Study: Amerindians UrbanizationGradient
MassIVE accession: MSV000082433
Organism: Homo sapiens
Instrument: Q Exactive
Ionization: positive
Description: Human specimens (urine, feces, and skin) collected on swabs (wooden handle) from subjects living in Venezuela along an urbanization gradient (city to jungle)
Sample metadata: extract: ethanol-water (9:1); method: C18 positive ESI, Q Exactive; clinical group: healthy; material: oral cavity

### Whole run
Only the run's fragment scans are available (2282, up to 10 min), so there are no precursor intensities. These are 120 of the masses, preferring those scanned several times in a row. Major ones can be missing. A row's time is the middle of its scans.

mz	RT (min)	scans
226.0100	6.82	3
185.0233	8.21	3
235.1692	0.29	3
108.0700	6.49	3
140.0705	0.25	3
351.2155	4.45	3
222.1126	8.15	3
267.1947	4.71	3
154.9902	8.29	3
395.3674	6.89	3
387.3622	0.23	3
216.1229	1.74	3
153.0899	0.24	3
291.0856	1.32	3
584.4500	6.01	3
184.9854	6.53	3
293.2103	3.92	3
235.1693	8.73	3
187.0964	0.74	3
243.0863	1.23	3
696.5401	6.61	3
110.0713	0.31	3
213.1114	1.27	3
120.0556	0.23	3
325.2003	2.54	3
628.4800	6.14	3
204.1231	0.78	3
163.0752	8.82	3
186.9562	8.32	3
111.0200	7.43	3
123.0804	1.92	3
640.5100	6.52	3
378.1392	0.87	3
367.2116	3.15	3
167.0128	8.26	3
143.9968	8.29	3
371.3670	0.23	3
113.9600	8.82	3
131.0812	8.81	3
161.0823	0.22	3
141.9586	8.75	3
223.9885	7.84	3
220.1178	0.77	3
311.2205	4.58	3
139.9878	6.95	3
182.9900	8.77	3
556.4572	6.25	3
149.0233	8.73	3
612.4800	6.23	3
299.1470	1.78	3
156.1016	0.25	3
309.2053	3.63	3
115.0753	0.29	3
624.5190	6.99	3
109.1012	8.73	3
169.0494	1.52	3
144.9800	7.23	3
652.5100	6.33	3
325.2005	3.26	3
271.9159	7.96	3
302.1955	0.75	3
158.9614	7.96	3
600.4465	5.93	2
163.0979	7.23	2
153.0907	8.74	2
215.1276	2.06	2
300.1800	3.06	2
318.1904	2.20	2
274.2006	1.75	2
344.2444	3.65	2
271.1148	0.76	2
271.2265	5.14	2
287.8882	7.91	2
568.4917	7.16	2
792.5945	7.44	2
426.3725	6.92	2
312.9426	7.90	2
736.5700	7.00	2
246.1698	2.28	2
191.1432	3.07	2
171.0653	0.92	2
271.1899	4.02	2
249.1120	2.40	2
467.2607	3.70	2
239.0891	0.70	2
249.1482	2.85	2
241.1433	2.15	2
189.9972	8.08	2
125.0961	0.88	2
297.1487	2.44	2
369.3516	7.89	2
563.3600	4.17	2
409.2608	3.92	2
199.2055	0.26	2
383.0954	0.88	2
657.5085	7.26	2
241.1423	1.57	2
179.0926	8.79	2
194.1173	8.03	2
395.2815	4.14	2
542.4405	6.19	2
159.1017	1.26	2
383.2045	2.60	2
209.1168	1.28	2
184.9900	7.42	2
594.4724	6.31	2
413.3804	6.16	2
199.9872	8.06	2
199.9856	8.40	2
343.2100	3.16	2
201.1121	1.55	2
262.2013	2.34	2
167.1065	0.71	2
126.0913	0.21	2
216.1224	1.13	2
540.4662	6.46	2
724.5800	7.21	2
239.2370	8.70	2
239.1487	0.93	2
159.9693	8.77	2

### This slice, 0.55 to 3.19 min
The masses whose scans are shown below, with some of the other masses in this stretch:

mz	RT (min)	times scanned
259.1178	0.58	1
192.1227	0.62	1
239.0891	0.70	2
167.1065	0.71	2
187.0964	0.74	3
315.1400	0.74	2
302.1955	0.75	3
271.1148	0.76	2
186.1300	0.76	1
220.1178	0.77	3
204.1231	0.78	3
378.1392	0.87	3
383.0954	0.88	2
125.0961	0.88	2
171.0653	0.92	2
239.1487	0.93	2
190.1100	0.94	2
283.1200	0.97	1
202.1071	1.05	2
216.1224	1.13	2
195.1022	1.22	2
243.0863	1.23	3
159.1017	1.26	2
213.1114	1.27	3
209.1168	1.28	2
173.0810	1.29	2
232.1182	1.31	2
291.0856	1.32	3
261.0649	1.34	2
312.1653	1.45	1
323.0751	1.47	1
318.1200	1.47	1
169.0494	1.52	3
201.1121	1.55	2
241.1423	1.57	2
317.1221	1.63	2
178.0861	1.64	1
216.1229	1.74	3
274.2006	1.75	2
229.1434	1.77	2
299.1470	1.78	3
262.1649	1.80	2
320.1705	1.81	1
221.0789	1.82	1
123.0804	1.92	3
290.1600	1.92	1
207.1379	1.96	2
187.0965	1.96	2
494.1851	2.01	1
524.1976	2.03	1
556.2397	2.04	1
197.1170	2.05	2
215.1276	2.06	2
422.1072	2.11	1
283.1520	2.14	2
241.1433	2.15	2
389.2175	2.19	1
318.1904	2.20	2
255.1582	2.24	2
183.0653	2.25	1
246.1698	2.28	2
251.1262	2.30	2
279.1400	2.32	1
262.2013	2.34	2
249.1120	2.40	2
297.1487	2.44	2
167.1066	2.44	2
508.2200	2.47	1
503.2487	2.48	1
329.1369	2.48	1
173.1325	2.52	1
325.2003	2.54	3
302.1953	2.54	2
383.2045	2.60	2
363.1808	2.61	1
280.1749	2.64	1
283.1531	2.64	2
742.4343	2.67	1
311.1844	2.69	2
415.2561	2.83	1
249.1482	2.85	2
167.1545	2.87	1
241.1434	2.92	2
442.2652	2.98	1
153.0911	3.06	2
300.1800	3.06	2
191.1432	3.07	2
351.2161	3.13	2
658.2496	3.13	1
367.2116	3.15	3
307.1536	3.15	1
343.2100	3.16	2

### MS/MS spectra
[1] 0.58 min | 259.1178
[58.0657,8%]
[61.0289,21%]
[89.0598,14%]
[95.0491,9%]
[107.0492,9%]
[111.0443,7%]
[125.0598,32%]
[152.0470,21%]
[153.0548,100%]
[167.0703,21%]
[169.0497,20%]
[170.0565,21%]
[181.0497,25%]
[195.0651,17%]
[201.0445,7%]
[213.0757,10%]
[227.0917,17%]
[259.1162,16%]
Likely formula C12H18O6 ([M+H]+, ion C12H19O6+). Estimated probability 0.96.
Fragment ions: m/z 259.1162 C12H19O6+ (precursor) | m/z 227.0917 C11H15O5+ (CH4O lost) | m/z 213.0757 C10H13O5+ (C2H6O lost) | m/z 195.0651 C10H11O4+ | m/z 181.0497 C9H9O4+ | m/z 170.0565 C8H10O4+• | m/z 169.0497 C8H9O4+ (C4H10O2 lost) | m/z 167.0703 C9H11O3+ (C3H8O3 lost) | m/z 153.0548 C8H9O3+ | m/z 152.0470 C8H8O3+• | m/z 125.0598 C7H9O2+ | m/z 111.0443 C6H7O2+ | m/z 107.0492 C7H7O+ | m/z 95.0491 C6H7O+ | m/z 89.0598 C4H9O2+ | m/z 61.0289 C2H5O2+

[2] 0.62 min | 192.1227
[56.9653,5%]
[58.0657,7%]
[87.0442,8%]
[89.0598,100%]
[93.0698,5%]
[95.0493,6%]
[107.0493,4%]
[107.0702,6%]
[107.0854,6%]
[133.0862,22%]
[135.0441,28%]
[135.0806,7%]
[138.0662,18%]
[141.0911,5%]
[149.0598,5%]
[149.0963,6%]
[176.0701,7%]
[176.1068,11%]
Ion formula probably C8H18NO4+. Estimated probability 0.90.
Fragment ions: m/z 107.0702 C4H11O3+ (C4H7NO lost) | m/z 107.0493 C7H7O+ | m/z 95.0493 C6H7O+ | m/z 93.0698 C7H9+ | m/z 89.0598 C4H9O2+ | m/z 87.0442 C4H7O2+ | m/z 58.0657 C3H8N+

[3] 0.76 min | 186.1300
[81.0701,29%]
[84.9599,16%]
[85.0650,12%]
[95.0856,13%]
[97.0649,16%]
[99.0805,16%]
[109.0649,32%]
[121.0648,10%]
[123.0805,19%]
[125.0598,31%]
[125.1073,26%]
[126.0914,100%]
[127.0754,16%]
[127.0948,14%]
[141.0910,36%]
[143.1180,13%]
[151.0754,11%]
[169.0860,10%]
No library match. No formula scored well. By mass alone: 95.0856 C7H11+, 81.0701 C6H9+.

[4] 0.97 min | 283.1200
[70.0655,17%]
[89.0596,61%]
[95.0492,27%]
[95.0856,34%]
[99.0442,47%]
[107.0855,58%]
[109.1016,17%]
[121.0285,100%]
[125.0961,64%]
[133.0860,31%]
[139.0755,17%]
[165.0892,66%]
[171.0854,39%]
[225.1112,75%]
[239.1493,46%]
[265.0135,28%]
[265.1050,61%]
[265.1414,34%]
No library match. No formula scored well. By mass alone: 109.1016 C8H13+, 107.0855 C8H11+, 95.0856 C7H11+, 89.0596 C4H9O2+, 70.0655 C4H8N+. Often a marker: 89.0596 (polyethylene glycol unit), 70.0655 (proline immonium); isomers are possible.

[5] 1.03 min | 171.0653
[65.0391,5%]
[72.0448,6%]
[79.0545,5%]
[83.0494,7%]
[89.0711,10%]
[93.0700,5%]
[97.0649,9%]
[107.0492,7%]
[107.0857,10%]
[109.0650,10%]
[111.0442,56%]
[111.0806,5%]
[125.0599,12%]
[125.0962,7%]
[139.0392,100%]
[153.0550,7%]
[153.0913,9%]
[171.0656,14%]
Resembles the [M+H-H2O]+ spectrum of 3,4-Dihydroxymandelic acid (O=C(O)C(O)c1ccc(O)c(O)c1, m/z 167.0339); the precursor differs by +H4. Ion formula C8H11O4+. The link is tentative.
Fragment ions: m/z 171.0656 C8H11O4+ (precursor) | m/z 153.0550 C8H9O3+ (H2O lost) | m/z 139.0392 C7H7O3+ (CH4O lost) | m/z 125.0599 C7H9O2+ (CH2O2 lost) | m/z 111.0442 C6H7O2+ (C2H4O2 lost) | m/z 109.0650 C7H9O+ (CH2O3 lost) | m/z 107.0492 C7H7O+ (CH2O2 + H2O lost) | m/z 97.0649 C6H9O+ (C2H2O3 lost) | m/z 93.0700 C7H9+ (CH2O4 lost) | m/z 83.0494 C5H7O+ (C3H4O3 lost) | m/z 65.0391 C5H5+

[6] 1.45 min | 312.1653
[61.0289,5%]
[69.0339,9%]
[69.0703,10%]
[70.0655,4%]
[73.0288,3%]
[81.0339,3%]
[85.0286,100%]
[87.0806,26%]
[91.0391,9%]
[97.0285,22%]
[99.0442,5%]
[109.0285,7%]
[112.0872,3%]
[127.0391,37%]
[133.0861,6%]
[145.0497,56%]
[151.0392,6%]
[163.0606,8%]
Likely formula C12H22O8 ([M+NH4]+, ion C12H26NO8+). Estimated probability 0.99.
Fragment ions: m/z 163.0606 C6H11O5+ | m/z 151.0392 C8H7O3+ | m/z 145.0497 C6H9O4+ | m/z 127.0391 C6H7O3+ | m/z 109.0285 C6H5O2+ | m/z 99.0442 C5H7O2+ | m/z 97.0285 C5H5O2+ | m/z 91.0391 C3H7O3+ | m/z 87.0806 C5H11O+ | m/z 85.0286 C4H5O2+ | m/z 69.0703 C5H9+ | m/z 69.0339 C4H5O+ | m/z 61.0289 C2H5O2+

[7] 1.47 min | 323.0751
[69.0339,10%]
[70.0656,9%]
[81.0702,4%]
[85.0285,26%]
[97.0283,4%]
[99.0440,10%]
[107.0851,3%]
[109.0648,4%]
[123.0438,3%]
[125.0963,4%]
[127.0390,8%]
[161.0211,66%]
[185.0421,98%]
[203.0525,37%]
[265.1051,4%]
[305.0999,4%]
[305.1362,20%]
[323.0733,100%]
[M+Na]+ of C13H16O8; a weak lead is Benzoic acid + 1O, O-Hex, O=C(O)c1ccccc1OC1OC(CO)C(O)C(O)C1O or something close to it. Estimated probability 0.52.
Possible structures for C13H16O8 [M+Na]+ (probability): 0.13 Benzoic acid + 1O, O-Hex, O=C(O)c1ccccc1OC1OC(CO)C(O)C(O)C1O | 0.06 glucosyl salicylate, O=C(OC1OC(CO)C(O)C(O)C1O)c1ccccc1O | 0.81 none of these
Fragment ions: m/z 323.0733 C13H16NaO8+ (precursor) | m/z 203.0525 C6H12NaO6+ | m/z 185.0421 C6H10NaO5+ | m/z 161.0211 C7H6NaO3+ | m/z 127.0390 C6H7O3+ | m/z 99.0440 C5H7O2+ | m/z 97.0283 C5H5O2+ | m/z 85.0285 C4H5O2+ | m/z 81.0702 C6H9+ | m/z 69.0339 C4H5O+

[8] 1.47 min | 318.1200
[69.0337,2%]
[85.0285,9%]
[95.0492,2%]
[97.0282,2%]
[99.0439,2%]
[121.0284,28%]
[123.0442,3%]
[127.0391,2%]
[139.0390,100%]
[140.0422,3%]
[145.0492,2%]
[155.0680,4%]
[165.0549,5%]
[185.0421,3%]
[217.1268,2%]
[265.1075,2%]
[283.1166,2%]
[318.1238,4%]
Comes out with scan 7, and the two masses fit one molecule, C13H16O8, as [M+Na]+ there and [M+NH4]+ here. [M+NH4]+ of C13H16O8; a weak lead is Benzoic acid + 1O, O-Hex, O=C(O)c1ccc(OC2OC(CO)C(O)C(O)C2O)cc1 or something close to it. Estimated probability 0.62.
Possible structures for C13H16O8 [M+NH4]+ (probability): 0.14 Benzoic acid + 1O, O-Hex, O=C(O)c1ccc(OC2OC(CO)C(O)C(O)C2O)cc1 | 0.04 glucosyl salicylate, O=C(OC1OC(CO)C(O)C(O)C1O)c1ccccc1O | 0.04 1-(4-Hydroxybenzoyl)glucose, O=C(OC1OC(CO)C(O)C(O)C1O)c1ccc(O)cc1 | 0.78 none of these
Fragment ions: m/z 165.0549 C9H9O3+ | m/z 139.0390 C7H7O3+ | m/z 121.0284 C7H5O2+ | m/z 85.0285 C4H5O2+

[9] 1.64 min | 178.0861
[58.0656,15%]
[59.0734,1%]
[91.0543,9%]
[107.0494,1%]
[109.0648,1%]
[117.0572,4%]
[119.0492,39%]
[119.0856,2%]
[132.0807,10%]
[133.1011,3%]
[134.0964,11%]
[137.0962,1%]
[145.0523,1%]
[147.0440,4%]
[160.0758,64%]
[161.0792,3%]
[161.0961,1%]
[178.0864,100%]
Likely formula C10H11NO2 ([M+H]+, ion C10H12NO2+). Estimated probability 0.87.
Possible structures for C10H11NO2 [M+H]+ (probability): 0.06 CN1CC23CC1C=CC2=CC(=O)O3 | 0.06 3-(methylaminomethyl)-3H-2-benzofuran-1-one, CNCC1OC(=O)c2ccccc21 | 0.88 none of these
Fragment ions: m/z 178.0864 C10H12NO2+ (precursor) | m/z 160.0758 C10H10NO+ (H2O lost) | m/z 147.0440 C9H7O2+ (CH5N lost) | m/z 134.0964 C9H12N+ (CO2 lost) | m/z 132.0807 C9H10N+ (CH2O2 lost) | m/z 119.0492 C8H7O+ (C2H5NO lost) | m/z 91.0543 C7H7+ (C3H5NO2 lost) | m/z 58.0656 C3H8N+

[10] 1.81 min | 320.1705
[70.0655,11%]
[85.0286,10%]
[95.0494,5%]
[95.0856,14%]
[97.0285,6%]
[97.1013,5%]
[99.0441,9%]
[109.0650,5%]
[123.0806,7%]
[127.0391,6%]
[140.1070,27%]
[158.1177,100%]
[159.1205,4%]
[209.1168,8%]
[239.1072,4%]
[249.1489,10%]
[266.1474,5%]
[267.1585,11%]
The ion is C14H26NO7+. Estimated probability 1.00.
Fragment ions: m/z 209.1168 C12H17O3+ | m/z 158.1177 C8H16NO2+ | m/z 140.1070 C8H14NO+ | m/z 127.0391 C6H7O3+ | m/z 109.0650 C7H9O+ | m/z 99.0441 C5H7O2+ | m/z 97.1013 C7H13+ | m/z 97.0285 C5H5O2+ | m/z 95.0856 C7H11+ | m/z 95.0494 C6H7O+ | m/z 85.0286 C4H5O2+ | m/z 70.0655 C4H8N+

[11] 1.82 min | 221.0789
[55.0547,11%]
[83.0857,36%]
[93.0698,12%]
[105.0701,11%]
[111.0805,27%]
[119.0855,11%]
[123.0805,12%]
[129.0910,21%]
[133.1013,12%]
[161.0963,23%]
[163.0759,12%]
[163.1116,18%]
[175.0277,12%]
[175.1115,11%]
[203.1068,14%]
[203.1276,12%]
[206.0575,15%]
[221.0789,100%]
The ion is C10H14NaO4+. Another ion of the same compound would help confirm this. Estimated probability 0.95.
Fragment ions: m/z 221.0789 C10H14NaO4+ (precursor) | m/z 163.0759 C10H11O2+ | m/z 129.0910 C7H13O2+ (C3HNaO2 lost) | m/z 119.0855 C9H11+ | m/z 111.0805 C7H11O+ | m/z 105.0701 C8H9+ | m/z 93.0698 C7H9+ | m/z 83.0857 C6H11+ | m/z 55.0547 C4H7+

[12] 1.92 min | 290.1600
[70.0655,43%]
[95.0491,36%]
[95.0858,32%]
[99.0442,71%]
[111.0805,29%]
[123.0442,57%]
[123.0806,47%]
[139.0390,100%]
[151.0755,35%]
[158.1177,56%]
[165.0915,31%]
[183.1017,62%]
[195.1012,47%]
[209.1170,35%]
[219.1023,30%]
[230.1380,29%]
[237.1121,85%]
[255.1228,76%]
The ion is C13H24NO6+. Estimated probability 1.00.
Fragment ions: m/z 255.1228 C13H19O5+ (H2O + NH3 lost) | m/z 237.1121 C13H17O4+ (2 H2O + NH3 lost) | m/z 230.1380 C11H20NO4+ (C2H4O2 lost) | m/z 219.1023 C13H15O3+ | m/z 209.1170 C12H17O3+ | m/z 195.1012 C11H15O3+ | m/z 183.1017 C10H15O3+ | m/z 165.0915 C10H13O2+ | m/z 158.1177 C8H16NO2+ | m/z 151.0755 C9H11O2+ | m/z 139.0390 C7H7O3+ | m/z 123.0442 C7H7O2+ | m/z 111.0805 C7H11O+ | m/z 99.0442 C5H7O2+ | m/z 95.0858 C7H11+ | m/z 95.0491 C6H7O+

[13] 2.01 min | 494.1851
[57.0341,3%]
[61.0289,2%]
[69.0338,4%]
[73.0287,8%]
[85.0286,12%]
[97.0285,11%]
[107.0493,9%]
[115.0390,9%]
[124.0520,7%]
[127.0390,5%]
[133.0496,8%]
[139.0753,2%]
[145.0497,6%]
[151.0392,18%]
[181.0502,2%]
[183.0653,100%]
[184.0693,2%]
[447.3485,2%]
Likely formula C20H28O13 ([M+NH4]+, ion C20H32NO13+). Estimated probability 0.99. Likely class: Tannins.
Possible structures for C20H28O13 [M+NH4]+ (probability): 0.21 COC(=O)c1ccc(OC2OC(COC3OCC(O)C(O)C3O)C(O)C(O)C2O)c(OC)c1 (in silico) | 0.08 Primulaverin, COC(=O)c1cc(OC)ccc1OC1OC(COC2OCC(O)C(O)C2O)C(O)C(O)C1O | 0.06 Primeverin, COC(=O)c1ccc(OC)cc1OC1OC(COC2OCC(O)C(O)C2O)C(O)C(O)C1O | 0.65 none of these
Fragment ions: m/z 183.0653 C9H11O4+ | m/z 151.0392 C8H7O3+ | m/z 145.0497 C6H9O4+ | m/z 133.0496 C5H9O4+ | m/z 127.0390 C6H7O3+ | m/z 115.0390 C5H7O3+ | m/z 107.0493 C7H7O+ | m/z 97.0285 C5H5O2+ | m/z 85.0286 C4H5O2+ | m/z 73.0287 C3H5O2+

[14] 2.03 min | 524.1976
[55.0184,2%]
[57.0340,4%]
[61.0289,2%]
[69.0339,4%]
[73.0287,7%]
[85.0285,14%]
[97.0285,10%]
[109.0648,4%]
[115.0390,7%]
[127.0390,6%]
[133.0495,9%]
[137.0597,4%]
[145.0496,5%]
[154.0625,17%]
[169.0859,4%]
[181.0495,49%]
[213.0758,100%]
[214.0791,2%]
Level 3: related to the [M+NH4]+ ion of Primeverin, COC(=O)c1ccc(OC)cc1OC1OC(COC2OCC(O)C(O)C2O)C(O)C(O)C1O, with +CH2O (+30.0106 Da). Formula C21H30O14, [M+NH4]+. Treat the relationship as a lead only.
Fragment ions: m/z 213.0758 C10H13O5+ | m/z 181.0495 C9H9O4+ | m/z 169.0859 C9H13O3+ | m/z 154.0625 C8H10O3+• | m/z 145.0496 C6H9O4+ | m/z 137.0597 C8H9O2+ | m/z 133.0495 C5H9O4+ | m/z 127.0390 C6H7O3+ | m/z 115.0390 C5H7O3+ | m/z 97.0285 C5H5O2+ | m/z 85.0285 C4H5O2+ | m/z 73.0287 C3H5O2+

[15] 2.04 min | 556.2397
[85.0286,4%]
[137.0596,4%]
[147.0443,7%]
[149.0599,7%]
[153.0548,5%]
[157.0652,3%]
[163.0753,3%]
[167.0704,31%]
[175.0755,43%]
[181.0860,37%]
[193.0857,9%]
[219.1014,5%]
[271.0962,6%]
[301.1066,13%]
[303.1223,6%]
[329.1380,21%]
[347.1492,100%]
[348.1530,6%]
Likely formula C26H34O12 ([M+NH4]+, ion C26H38NO12+). Estimated probability 0.99.
Fragment ions: m/z 347.1492 C19H23O6+ | m/z 329.1380 C19H21O5+ | m/z 303.1223 C17H19O5+ | m/z 301.1066 C17H17O5+ | m/z 271.0962 C16H15O4+ | m/z 219.1014 C13H15O3+ | m/z 193.0857 C11H13O3+ | m/z 181.0860 C10H13O3+ | m/z 175.0755 C11H11O2+ | m/z 167.0704 C9H11O3+ | m/z 153.0548 C8H9O3+ | m/z 149.0599 C9H9O2+ | m/z 147.0443 C9H7O2+ | m/z 137.0596 C8H9O2+ | m/z 85.0286 C4H5O2+

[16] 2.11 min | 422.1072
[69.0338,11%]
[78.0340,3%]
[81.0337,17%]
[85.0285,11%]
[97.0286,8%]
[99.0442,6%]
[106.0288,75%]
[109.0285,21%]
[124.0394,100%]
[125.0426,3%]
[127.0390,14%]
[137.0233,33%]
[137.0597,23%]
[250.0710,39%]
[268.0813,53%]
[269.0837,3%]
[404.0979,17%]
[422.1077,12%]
The ion is C19H20NO10+. Estimated probability 1.00.
Fragment ions: m/z 422.1077 C19H20NO10+ (precursor) | m/z 404.0979 C19H18NO9+ (H2O lost) | m/z 268.0813 C12H14NO6+ | m/z 250.0710 C12H12NO5+ | m/z 137.0597 C8H9O2+ | m/z 137.0233 C7H5O3+ | m/z 127.0390 C6H7O3+ | m/z 124.0394 C6H6NO2+ | m/z 109.0285 C6H5O2+ | m/z 106.0288 C6H4NO+ | m/z 99.0442 C5H7O2+ | m/z 97.0286 C5H5O2+ | m/z 85.0285 C4H5O2+ | m/z 81.0337 C5H5O+ | m/z 69.0338 C4H5O+

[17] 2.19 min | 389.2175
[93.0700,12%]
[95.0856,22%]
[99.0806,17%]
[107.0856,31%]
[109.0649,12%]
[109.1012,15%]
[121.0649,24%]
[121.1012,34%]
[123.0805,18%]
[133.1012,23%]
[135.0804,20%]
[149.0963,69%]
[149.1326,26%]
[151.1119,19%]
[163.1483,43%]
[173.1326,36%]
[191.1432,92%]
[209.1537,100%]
Likely formula C19H32O8 ([M+H]+, ion C19H33O8+). Estimated probability 0.98.
Fragment ions: m/z 209.1537 C13H21O2+ | m/z 191.1432 C13H19O+ | m/z 173.1326 C13H17+ | m/z 163.1483 C12H19+ | m/z 151.1119 C10H15O+ | m/z 149.1326 C11H17+ | m/z 121.0649 C8H9O+ | m/z 109.1012 C8H13+ | m/z 109.0649 C7H9O+ | m/z 107.0856 C8H11+ | m/z 99.0806 C6H11O+ | m/z 95.0856 C7H11+ | m/z 93.0700 C7H9+

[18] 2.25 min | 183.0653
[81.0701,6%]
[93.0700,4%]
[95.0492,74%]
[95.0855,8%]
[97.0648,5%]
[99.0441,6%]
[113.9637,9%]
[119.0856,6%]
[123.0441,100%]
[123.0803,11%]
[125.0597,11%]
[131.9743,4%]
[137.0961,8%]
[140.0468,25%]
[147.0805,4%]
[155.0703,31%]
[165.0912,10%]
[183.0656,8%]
Likely formula C9H10O4 ([M+H]+, ion C9H11O4+). Estimated probability 0.96.
Possible structures for C9H10O4 [M+H]+ (probability): 0.28 Syringaldehyde, COc1cc(C=O)cc(OC)c1O | 0.03 5-hydroxy-2,4-dimethoxybenzaldehyde, COc1cc(OC)c(C=O)cc1O | 0.03 4-hydroxy-2,5-dimethoxybenzaldehyde, COc1cc(C=O)c(OC)cc1O | 0.66 none of these
Fragment ions: m/z 183.0656 C9H11O4+ (precursor) | m/z 155.0703 C8H11O3+ (CO lost) | m/z 140.0468 C7H8O3+• | m/z 125.0597 C7H9O2+ (C2H2O2 lost) | m/z 123.0441 C7H7O2+ (C2H4O2 lost) | m/z 99.0441 C5H7O2+ (C4H4O2 lost) | m/z 97.0648 C6H9O+ (C3H2O3 lost) | m/z 95.0855 C7H11+ (C2O4 lost) | m/z 95.0492 C6H7O+ (C3H4O3 lost) | m/z 93.0700 C7H9+ (C2H2O4 lost) | m/z 81.0701 C6H9+

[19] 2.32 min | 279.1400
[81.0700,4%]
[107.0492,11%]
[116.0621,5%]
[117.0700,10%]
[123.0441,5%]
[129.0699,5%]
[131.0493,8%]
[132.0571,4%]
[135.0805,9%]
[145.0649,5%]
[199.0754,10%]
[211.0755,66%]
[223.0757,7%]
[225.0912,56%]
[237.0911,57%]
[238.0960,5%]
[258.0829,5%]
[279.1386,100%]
Likely formula C19H18O2 ([M+H]+, ion C19H19O2+). Estimated probability 0.90.
Fragment ions: m/z 279.1386 C19H19O2+ (precursor) | m/z 237.0911 C16H13O2+ (C3H6 lost) | m/z 225.0912 C15H13O2+ (C4H6 lost) | m/z 223.0757 C15H11O2+ (C4H8 lost) | m/z 211.0755 C14H11O2+ (C5H8 lost) | m/z 199.0754 C13H11O2+ (C6H8 lost) | m/z 145.0649 C10H9O+ | m/z 131.0493 C9H7O+ | m/z 129.0699 C10H9+ | m/z 123.0441 C7H7O2+ | m/z 117.0700 C9H9+ | m/z 107.0492 C7H7O+ | m/z 81.0700 C6H9+

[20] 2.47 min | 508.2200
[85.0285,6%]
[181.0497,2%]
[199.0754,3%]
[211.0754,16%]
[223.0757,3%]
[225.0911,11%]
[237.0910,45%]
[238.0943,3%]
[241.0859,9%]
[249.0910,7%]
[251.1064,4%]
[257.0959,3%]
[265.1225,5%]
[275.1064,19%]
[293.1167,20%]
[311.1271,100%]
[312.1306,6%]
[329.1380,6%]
Likely formula C25H30O10 ([M+NH4]+, ion C25H34NO10+). Estimated probability 0.99. Likely class: Diarylheptanoids.
Fragment ions: m/z 329.1380 C19H21O5+ | m/z 311.1271 C19H19O4+ | m/z 275.1064 C19H15O2+ | m/z 265.1225 C18H17O2+ | m/z 251.1064 C17H15O2+ | m/z 249.0910 C17H13O2+ | m/z 241.0859 C15H13O3+ | m/z 237.0910 C16H13O2+ | m/z 225.0911 C15H13O2+ | m/z 211.0754 C14H11O2+ | m/z 85.0285 C4H5O2+

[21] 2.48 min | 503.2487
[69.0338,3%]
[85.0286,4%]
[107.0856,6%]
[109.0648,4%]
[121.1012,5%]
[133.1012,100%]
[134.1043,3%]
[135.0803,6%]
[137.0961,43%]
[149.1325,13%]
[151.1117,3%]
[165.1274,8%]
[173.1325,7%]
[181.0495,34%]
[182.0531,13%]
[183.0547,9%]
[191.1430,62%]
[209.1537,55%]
The ion is C24H39O11+. Estimated probability 1.00.
Fragment ions: m/z 209.1537 C13H21O2+ | m/z 191.1430 C13H19O+ | m/z 181.0495 C9H9O4+ | m/z 173.1325 C13H17+ | m/z 165.1274 C11H17O+ | m/z 149.1325 C11H17+ | m/z 137.0961 C9H13O+ | m/z 109.0648 C7H9O+ | m/z 107.0856 C8H11+ | m/z 85.0286 C4H5O2+

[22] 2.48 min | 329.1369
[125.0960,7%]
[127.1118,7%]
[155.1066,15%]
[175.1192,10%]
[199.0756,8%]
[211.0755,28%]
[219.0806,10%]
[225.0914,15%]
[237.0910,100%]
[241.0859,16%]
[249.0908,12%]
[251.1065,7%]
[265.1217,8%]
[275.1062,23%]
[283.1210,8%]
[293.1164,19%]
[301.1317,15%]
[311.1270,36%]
Likely formula C19H20O5 ([M+H]+, ion C19H21O5+). Estimated probability 0.92.
Possible structures for C19H20O5 [M+H]+ (probability): 0.07 O=C1CCc2ccc(O)c(c2)-c2cc(ccc2O)CC(O)C(O)C1 | 0.06 Casuarinondiol, O=C1CCC(O)Cc2ccc(O)c(c2)-c2cc(ccc2O)CC1O | 0.87 none of these
Fragment ions: m/z 311.1270 C19H19O4+ (H2O lost) | m/z 293.1164 C19H17O3+ (2 H2O lost) | m/z 275.1062 C19H15O2+ (3 H2O lost) | m/z 265.1217 C18H17O2+ (CH2O2 + H2O lost) | m/z 251.1065 C17H15O2+ (C2H6O3 lost) | m/z 249.0908 C17H13O2+ | m/z 241.0859 C15H13O3+ (C4H8O2 lost) | m/z 237.0910 C16H13O2+ (C3H8O3 lost) | m/z 225.0914 C15H13O2+ | m/z 219.0806 C16H11O+ | m/z 211.0755 C14H11O2+ | m/z 199.0756 C13H11O2+ | m/z 155.1066 C9H15O2+ | m/z 127.1118 C8H15O+

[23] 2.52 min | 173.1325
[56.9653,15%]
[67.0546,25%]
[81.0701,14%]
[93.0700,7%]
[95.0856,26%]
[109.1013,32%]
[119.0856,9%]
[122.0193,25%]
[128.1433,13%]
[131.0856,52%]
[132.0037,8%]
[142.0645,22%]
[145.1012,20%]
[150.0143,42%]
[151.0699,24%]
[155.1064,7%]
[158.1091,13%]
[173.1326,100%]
The ion is C13H17+. Estimated probability 0.97.
Fragment ions: m/z 173.1326 C13H17+ (precursor) | m/z 158.1091 C12H14+• | m/z 145.1012 C11H13+ (C2H4 lost) | m/z 131.0856 C10H11+ (C3H6 lost) | m/z 119.0856 C9H11+ (C4H6 lost) | m/z 109.1013 C8H13+ (C5H4 lost) | m/z 95.0856 C7H11+ (C6H6 lost) | m/z 93.0700 C7H9+ (C6H8 lost) | m/z 81.0701 C6H9+ (C7H8 lost) | m/z 67.0546 C5H7+

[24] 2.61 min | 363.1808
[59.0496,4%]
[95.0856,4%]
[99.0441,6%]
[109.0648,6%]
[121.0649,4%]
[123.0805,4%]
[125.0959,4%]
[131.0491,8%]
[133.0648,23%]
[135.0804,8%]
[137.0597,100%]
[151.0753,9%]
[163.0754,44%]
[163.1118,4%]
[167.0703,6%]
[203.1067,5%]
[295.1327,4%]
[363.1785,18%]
The ion is C20H27O6+. Estimated probability 1.00.
Fragment ions: m/z 363.1785 C20H27O6+ (precursor) | m/z 203.1067 C13H15O2+ | m/z 167.0703 C9H11O3+ | m/z 163.0754 C10H11O2+ | m/z 151.0753 C9H11O2+ | m/z 137.0597 C8H9O2+ | m/z 133.0648 C9H9O+ | m/z 131.0491 C9H7O+ | m/z 121.0649 C8H9O+ | m/z 109.0648 C7H9O+ | m/z 99.0441 C5H7O2+

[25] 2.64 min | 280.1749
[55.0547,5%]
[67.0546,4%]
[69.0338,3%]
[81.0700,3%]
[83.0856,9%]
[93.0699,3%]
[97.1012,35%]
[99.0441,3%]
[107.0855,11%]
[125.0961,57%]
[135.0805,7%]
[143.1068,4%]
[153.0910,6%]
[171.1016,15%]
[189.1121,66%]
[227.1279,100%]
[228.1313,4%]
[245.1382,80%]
Likely formula C12H22O6 ([M+NH4]+, ion C12H26NO6+). Estimated probability 1.00.
Fragment ions: m/z 245.1382 C12H21O5+ (H2O + NH3 lost) | m/z 227.1279 C12H19O4+ (2 H2O + NH3 lost) | m/z 189.1121 C9H17O4+ (C3H9NO2 lost) | m/z 171.1016 C9H15O3+ | m/z 153.0910 C9H13O2+ | m/z 143.1068 C8H15O2+ | m/z 107.0855 C8H11+ | m/z 97.1012 C7H13+ | m/z 83.0856 C6H11+ | m/z 67.0546 C5H7+ | m/z 55.0547 C4H7+

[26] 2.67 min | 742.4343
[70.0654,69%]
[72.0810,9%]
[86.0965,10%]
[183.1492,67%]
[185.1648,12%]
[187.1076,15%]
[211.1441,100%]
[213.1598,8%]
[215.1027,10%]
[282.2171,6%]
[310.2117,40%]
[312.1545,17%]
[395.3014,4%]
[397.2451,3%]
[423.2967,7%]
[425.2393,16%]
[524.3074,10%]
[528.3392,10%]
Likely formula C34H59N7O11 ([M+H]+, ion C34H60N7O11+). Estimated probability 1.00.
Fragment ions: m/z 312.1545 C14H22N3O5+ | m/z 310.2117 C16H28N3O3+ | m/z 282.2171 C15H28N3O2+ | m/z 215.1027 C9H15N2O4+ | m/z 213.1598 C11H21N2O2+ | m/z 211.1441 C11H19N2O2+ | m/z 187.1076 C8H15N2O3+ | m/z 185.1648 C10H21N2O+ | m/z 183.1492 C10H19N2O+ | m/z 86.0965 C5H12N+ | m/z 72.0810 C4H10N+ | m/z 70.0654 C4H8N+

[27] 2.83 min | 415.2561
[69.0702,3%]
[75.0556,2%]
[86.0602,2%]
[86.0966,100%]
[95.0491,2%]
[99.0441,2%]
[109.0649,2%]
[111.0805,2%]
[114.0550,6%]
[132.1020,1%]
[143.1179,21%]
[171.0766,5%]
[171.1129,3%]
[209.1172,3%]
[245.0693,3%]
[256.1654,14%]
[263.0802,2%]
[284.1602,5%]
Likely formula C19H34N4O6 ([M+H]+, ion C19H35N4O6+). Estimated probability 0.93.
Fragment ions: m/z 284.1602 C13H22N3O4+ | m/z 256.1654 C12H22N3O3+ | m/z 171.0766 C7H11N2O3+ | m/z 143.1179 C7H15N2O+ | m/z 114.0550 C5H8NO2+ | m/z 86.0966 C5H12N+

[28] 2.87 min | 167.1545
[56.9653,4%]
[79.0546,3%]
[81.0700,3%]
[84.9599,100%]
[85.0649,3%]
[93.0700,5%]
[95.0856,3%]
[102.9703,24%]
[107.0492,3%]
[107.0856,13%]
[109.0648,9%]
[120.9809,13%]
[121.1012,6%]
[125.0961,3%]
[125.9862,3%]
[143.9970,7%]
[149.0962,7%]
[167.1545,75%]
Ion formula probably C10H19N2+. This spectrum alone may not be enough to confirm it. Much of the strong signal is not assigned to this ion.

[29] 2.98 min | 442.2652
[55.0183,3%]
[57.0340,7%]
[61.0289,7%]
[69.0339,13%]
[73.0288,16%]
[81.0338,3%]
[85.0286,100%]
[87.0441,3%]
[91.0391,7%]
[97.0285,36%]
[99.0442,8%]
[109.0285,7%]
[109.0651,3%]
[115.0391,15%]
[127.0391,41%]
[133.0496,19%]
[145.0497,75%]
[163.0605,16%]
[M+NH4]+ of 2-octoxy-6-[[(2S,3R,4S,5R)-3,4,5-trihydroxyoxan-2-yl]oxymethyl]oxane-3,4,5-triol (C19H36O10); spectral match. OC1C(OCC2OC(OCCCCCCCC)C(O)C(O)C2O)OCC(O)C1O Regioisomers cannot be ruled out by MS2.
Fragment ions: m/z 163.0605 C6H11O5+ | m/z 145.0497 C6H9O4+ | m/z 133.0496 C5H9O4+ | m/z 127.0391 C6H7O3+ | m/z 115.0391 C5H7O3+ | m/z 109.0285 C6H5O2+ | m/z 99.0442 C5H7O2+ | m/z 97.0285 C5H5O2+ | m/z 91.0391 C3H7O3+ | m/z 87.0441 C4H7O2+ | m/z 85.0286 C4H5O2+ | m/z 81.0338 C5H5O+ | m/z 73.0288 C3H5O2+ | m/z 69.0339 C4H5O+ | m/z 61.0289 C2H5O2+ | m/z 57.0340 C3H5O+ | m/z 55.0183 C3H3O+

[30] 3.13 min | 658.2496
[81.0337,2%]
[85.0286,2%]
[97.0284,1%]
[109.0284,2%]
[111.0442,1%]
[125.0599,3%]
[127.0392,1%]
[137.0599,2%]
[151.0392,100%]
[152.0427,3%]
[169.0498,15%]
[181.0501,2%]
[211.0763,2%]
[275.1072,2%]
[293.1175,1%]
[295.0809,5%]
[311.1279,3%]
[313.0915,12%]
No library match. Tentative formulas, best first: C33H40NO13+ 0.42.

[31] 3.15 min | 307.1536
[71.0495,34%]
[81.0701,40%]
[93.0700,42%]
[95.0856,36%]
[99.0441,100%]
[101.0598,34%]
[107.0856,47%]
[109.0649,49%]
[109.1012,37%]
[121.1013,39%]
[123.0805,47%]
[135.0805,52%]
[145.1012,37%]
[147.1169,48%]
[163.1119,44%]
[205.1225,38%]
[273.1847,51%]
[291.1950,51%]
Likely formula C15H24O5 ([M+Na]+, ion C15H24NaO5+). Estimated probability 0.89.
Fragment ions: m/z 205.1225 C13H17O2+ | m/z 163.1119 C11H15O+ | m/z 147.1169 C11H15+ | m/z 145.1012 C11H13+ | m/z 109.1012 C8H13+ | m/z 109.0649 C7H9O+ | m/z 107.0856 C8H11+ | m/z 101.0598 C5H9O2+ | m/z 99.0441 C5H7O2+ | m/z 95.0856 C7H11+ | m/z 93.0700 C7H9+ | m/z 81.0701 C6H9+ | m/z 71.0495 C4H7O+

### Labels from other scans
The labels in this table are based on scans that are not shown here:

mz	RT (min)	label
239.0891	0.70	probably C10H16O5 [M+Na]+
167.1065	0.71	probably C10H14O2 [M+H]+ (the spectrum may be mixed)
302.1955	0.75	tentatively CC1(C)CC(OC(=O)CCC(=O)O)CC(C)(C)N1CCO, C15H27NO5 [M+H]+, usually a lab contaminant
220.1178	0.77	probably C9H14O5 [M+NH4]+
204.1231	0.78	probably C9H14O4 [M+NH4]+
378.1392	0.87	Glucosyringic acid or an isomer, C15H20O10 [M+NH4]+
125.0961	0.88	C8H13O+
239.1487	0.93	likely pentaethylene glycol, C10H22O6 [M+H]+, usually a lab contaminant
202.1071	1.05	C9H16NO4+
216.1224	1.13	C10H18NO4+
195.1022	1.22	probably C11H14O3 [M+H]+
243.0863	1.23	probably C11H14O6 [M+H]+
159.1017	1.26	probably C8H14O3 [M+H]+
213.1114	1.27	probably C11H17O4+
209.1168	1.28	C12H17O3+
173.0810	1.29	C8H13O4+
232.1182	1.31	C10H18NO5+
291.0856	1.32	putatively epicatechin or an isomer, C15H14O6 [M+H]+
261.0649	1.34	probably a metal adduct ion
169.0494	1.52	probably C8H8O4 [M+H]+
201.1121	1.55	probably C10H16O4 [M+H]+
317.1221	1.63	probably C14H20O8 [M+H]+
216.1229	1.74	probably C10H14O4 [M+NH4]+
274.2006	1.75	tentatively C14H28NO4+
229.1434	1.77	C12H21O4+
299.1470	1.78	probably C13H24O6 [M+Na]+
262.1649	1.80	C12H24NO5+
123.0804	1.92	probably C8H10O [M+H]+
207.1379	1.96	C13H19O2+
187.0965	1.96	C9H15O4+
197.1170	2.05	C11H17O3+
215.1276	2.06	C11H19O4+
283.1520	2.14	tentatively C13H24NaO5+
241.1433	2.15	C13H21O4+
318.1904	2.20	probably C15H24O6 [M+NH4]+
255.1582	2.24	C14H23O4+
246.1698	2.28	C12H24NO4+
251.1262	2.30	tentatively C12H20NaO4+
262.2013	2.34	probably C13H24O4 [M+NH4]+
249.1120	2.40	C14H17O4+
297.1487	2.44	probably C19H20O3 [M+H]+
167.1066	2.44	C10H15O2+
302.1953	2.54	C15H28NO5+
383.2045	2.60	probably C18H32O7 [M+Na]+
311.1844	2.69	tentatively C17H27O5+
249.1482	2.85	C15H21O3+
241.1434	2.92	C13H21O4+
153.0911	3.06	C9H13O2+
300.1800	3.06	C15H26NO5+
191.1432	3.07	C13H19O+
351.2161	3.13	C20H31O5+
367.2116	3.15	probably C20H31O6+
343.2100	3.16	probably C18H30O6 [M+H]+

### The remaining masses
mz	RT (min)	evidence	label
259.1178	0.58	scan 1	probably C12H18O6 [M+H]+
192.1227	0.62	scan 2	tentatively C8H18NO4+
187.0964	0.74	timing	probably [M+H]+ of the molecule that gives 204.1231 (C9H14O4)
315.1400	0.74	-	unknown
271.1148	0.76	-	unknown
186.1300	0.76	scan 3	unknown
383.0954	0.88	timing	probably [M+Na]+ of the molecule that gives 378.1392 (Glucosyringic acid or an isomer)
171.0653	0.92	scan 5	C8H11O4+
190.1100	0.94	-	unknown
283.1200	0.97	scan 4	unknown
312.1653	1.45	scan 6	probably C12H22O8 [M+NH4]+
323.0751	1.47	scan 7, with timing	probably [M+Na]+ of the molecule that gives 318.1200 (tentatively Benzoic acid + 1O, O-Hex or an isomer)
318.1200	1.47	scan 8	tentatively Benzoic acid + 1O, O-Hex or an isomer, C13H16O8 [M+NH4]+
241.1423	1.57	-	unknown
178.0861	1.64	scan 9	probably C10H11NO2 [M+H]+
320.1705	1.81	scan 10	C14H26NO7+
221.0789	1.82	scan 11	probably C10H14NaO4+
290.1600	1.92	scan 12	C13H24NO6+
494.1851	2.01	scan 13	probably C20H28O13 [M+NH4]+
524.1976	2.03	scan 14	probably C21H30O14 [M+NH4]+
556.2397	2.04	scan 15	probably C26H34O12 [M+NH4]+
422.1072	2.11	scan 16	C19H20NO10+
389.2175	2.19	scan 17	probably C19H32O8 [M+H]+
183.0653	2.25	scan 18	probably C9H10O4 [M+H]+
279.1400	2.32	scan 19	probably C19H18O2 [M+H]+
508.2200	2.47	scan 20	probably C25H30O10 [M+NH4]+
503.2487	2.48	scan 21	C24H39O11+
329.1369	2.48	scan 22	probably C19H20O5 [M+H]+
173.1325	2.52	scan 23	C13H17+
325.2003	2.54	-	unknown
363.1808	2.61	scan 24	C20H27O6+
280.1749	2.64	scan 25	probably C12H22O6 [M+NH4]+
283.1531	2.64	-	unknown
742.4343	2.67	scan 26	probably C34H59N7O11 [M+H]+
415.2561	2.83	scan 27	probably C19H34N4O6 [M+H]+
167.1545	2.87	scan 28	tentatively C10H19N2+ (the spectrum may be mixed)
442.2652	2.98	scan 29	putatively 2-octoxy-6-[[(2S,3R,4S,5R)-3,4,5-trihydroxyoxan-2-yl]oxymethyl]oxane-3,4,5-triol or an isomer, C19H36O10 [M+NH4]+
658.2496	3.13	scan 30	unknown
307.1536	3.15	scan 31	probably C15H24O5 [M+Na]+

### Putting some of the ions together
- At 0.78 min, 2 masses probably come from one molecule, C9H14O4: 204.1231 [M+NH4]+ and 187.0964 [M+H]+.
- At 0.87 min, 2 masses probably come from one molecule, Glucosyringic acid or an isomer (C15H20O10): 378.1392 [M+NH4]+ and 383.0954 [M+Na]+.
- At 1.47 min, 2 masses probably come from one molecule, tentatively Benzoic acid + 1O, O-Hex or an isomer (C13H16O8): 318.1200 [M+NH4]+ and 323.0751 [M+Na]+.